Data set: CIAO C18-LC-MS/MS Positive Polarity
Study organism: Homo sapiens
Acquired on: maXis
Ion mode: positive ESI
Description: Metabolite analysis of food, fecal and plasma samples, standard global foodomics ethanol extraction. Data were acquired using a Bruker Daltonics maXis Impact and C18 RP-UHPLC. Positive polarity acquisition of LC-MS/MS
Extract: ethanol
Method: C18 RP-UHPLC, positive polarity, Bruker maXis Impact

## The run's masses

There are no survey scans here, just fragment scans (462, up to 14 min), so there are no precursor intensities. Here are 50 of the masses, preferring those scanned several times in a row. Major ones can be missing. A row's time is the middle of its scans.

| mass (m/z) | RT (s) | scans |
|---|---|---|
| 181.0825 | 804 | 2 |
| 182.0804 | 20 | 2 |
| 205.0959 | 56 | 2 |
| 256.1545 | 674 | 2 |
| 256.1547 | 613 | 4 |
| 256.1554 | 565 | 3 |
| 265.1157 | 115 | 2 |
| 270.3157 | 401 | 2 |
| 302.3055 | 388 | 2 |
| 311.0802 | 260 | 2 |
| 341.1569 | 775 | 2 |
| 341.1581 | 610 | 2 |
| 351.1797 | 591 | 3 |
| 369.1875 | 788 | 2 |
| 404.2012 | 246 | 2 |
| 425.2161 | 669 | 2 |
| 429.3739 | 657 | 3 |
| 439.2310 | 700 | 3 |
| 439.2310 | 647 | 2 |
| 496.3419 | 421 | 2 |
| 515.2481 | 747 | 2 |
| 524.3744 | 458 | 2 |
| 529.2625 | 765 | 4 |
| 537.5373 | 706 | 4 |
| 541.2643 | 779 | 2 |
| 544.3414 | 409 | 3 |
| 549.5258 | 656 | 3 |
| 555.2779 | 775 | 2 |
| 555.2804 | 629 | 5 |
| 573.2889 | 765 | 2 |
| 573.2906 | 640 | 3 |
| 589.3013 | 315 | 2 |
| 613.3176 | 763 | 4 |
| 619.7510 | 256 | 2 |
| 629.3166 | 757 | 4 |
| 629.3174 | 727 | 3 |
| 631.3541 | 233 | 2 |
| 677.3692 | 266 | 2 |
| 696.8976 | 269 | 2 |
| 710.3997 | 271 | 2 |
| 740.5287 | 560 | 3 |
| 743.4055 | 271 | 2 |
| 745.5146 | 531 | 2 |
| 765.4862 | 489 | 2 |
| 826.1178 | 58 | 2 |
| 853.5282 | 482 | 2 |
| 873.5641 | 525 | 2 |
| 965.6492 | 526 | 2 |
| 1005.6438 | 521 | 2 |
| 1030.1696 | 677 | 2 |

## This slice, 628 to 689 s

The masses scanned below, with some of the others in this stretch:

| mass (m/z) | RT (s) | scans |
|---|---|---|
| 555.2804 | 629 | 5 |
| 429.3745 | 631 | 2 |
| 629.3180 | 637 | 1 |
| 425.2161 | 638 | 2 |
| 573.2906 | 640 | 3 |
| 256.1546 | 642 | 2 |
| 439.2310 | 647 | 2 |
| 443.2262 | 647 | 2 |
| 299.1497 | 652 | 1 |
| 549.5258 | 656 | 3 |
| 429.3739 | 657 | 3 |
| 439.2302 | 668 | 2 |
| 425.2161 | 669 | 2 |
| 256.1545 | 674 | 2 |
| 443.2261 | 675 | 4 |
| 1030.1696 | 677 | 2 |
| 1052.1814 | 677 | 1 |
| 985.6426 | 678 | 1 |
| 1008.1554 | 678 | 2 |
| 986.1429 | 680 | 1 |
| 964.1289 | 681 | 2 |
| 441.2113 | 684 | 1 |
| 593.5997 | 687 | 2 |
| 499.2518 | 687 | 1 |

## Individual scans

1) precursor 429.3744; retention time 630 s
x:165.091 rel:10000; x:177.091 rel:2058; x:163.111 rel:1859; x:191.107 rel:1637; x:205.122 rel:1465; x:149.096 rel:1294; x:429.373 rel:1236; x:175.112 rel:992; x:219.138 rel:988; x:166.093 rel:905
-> Ion formula probably C29H49O2+. A better scan would help confirm this.
Peak formulas, by exact mass:
m/z 149.096 C10H13O+
m/z 163.111 C11H15O+
m/z 165.091 C10H13O2+
m/z 175.112 C12H15O+
m/z 177.091 C11H13O2+
m/z 191.107 C12H15O2+
m/z 205.122 C13H17O2+
m/z 219.138 C14H19O2+
m/z 429.373 C29H49O2+ (precursor)

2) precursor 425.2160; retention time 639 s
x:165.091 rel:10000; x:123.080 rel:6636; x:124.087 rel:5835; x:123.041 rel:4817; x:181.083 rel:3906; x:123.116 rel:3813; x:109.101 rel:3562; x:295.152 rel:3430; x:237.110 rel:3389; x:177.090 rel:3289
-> C20H34NaO8+; most likely C20H34O8 as [M+Na]+. No structure assigned. A better scan would help confirm this.
Peak formulas, by exact mass:
m/z 109.101 C8H13+
m/z 123.116 C9H15+
m/z 165.091 C10H13O2+

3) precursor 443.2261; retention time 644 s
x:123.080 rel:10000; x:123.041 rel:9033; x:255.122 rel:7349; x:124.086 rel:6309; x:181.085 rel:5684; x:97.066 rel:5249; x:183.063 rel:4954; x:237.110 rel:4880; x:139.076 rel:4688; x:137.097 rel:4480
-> Ion formula probably C20H36NaO9+. A better scan would help confirm this.
Peak formulas, by exact mass:
m/z 97.066 C6H9O+
m/z 137.097 C9H13O+
m/z 139.076 C8H11O2+

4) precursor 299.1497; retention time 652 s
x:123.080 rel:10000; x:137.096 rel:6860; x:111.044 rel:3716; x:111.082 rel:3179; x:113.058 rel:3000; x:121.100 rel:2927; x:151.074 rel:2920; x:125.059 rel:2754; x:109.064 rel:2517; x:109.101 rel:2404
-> Ion formula probably C15H23O6+.
Peak formulas, by exact mass:
m/z 109.064 C7H9O+ (C8H14O5 lost)
m/z 109.101 C8H13+ (C7H10O6 lost)
m/z 111.044 C6H7O2+ (C9H16O4 lost)
m/z 111.082 C7H11O+ (C8H12O5 lost)
m/z 113.058 C6H9O2+ (C9H14O4 lost)
m/z 121.100 C9H13+ (C6H10O6 lost)
m/z 125.059 C7H9O2+ (C8H14O4 lost)
m/z 137.096 C9H13O+ (C6H10O5 lost)
m/z 151.074 C9H11O2+ (C6H12O4 lost)

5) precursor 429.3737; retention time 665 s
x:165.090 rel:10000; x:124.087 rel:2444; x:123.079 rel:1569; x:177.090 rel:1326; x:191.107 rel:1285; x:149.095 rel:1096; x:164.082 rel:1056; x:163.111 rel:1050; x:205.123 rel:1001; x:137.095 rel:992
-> Ion formula probably C29H49O2+.
Peak formulas, by exact mass:
m/z 137.095 C9H13O+
m/z 149.095 C10H13O+
m/z 163.111 C11H15O+
m/z 165.090 C10H13O2+
m/z 177.090 C11H13O2+
m/z 191.107 C12H15O2+
m/z 205.123 C13H17O2+

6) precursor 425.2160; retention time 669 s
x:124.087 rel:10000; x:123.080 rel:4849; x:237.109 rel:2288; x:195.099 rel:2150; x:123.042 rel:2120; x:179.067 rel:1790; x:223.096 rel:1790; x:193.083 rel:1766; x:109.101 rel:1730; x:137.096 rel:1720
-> C20H34NaO8+; most likely C20H34O8 as [M+Na]+. No structure assigned. A better scan would help confirm this.
Peak formulas, by exact mass:
m/z 109.101 C8H13+
m/z 137.096 C9H13O+
m/z 179.067 C8H12NaO3+
m/z 193.083 C9H14NaO3+

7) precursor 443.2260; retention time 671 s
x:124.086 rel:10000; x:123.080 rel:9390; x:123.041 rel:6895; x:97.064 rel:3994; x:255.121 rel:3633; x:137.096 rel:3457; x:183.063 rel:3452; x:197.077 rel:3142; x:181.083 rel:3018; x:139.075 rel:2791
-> Ion formula probably C20H36NaO9+. A better scan would help confirm this.
Peak formulas, by exact mass:
m/z 97.064 C6H9O+
m/z 137.096 C9H13O+
m/z 139.075 C8H11O2+

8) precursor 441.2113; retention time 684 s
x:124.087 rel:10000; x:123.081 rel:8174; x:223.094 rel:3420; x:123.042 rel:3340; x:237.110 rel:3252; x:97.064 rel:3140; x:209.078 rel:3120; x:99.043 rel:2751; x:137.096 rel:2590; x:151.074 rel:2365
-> Ion formula probably C20H34NaO9+. A better scan would help confirm this.
Peak formulas, by exact mass:
m/z 97.064 C6H9O+
m/z 99.043 C5H7O2+
m/z 137.096 C9H13O+

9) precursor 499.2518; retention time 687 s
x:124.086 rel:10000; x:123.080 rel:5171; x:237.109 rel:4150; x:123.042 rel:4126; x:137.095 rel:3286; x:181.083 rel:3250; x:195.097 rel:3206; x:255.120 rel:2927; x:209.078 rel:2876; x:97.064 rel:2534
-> Ion formula probably C23H40NaO10+.
Peak formulas, by exact mass:
m/z 97.064 C6H9O+
m/z 137.095 C9H13O+

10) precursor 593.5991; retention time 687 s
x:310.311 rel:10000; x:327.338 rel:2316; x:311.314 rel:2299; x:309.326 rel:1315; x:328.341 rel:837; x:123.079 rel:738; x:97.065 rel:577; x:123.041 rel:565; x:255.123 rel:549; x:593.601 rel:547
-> [M+H]+ of C38H76N2O2; a weak lead is CCCCCCCCCCCCCCCCCC(=O)NCCNC(=O)CCCCCCCCCCCCCCCCC or something close to it.
Peak formulas, by exact mass:
m/z 97.065 C6H9O+
m/z 309.326 C20H41N2+
m/z 310.311 C20H40NO+
m/z 327.338 C20H43N2O+
m/z 593.601 C38H77N2O2+ (precursor)

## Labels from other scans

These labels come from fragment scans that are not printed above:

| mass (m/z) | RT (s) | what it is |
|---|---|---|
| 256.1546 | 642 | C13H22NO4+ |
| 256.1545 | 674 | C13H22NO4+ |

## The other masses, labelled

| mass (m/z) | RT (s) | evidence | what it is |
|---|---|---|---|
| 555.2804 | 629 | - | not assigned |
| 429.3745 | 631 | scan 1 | tentatively C29H49O2+ |
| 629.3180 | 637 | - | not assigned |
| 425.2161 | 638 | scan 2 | probably C20H34O8 [M+Na]+ |
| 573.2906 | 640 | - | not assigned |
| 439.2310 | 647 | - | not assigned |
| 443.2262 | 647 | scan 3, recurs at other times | tentatively C20H36NaO9+ (perhaps background, or a peak's tail) |
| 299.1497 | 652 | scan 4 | tentatively C15H23O6+ |
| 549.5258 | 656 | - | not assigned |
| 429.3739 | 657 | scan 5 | tentatively C29H49O2+ |
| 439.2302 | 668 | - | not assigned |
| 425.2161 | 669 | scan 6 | probably C20H34O8 [M+Na]+ |
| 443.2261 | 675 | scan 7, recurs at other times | tentatively C20H36NaO9+ (perhaps background, or a peak's tail) |
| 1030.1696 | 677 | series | likely a PEG-type polymer or detergent, in a series with steps of C2H4O |
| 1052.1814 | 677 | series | likely a PEG-type polymer or detergent, in a series with steps of C2H4O |
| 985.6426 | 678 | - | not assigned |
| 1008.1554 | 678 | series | likely a PEG-type polymer or detergent, in a series with steps of C2H4O |
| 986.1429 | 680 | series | likely a PEG-type polymer or detergent, in a series with steps of C2H4O |
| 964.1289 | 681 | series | likely a PEG-type polymer or detergent, in a series with steps of C2H4O |
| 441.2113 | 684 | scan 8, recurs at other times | tentatively C20H34NaO9+ (perhaps background, or a peak's tail) |
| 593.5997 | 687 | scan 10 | tentatively CCCCCCCCCCCCCCCCCC(=O)NCCNC(=O)CCCCCCCCCCCCCCCCC or an isomer, C38H76N2O2 [M+H]+, usually a lab contaminant |
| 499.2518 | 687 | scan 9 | tentatively C23H40NaO10+ |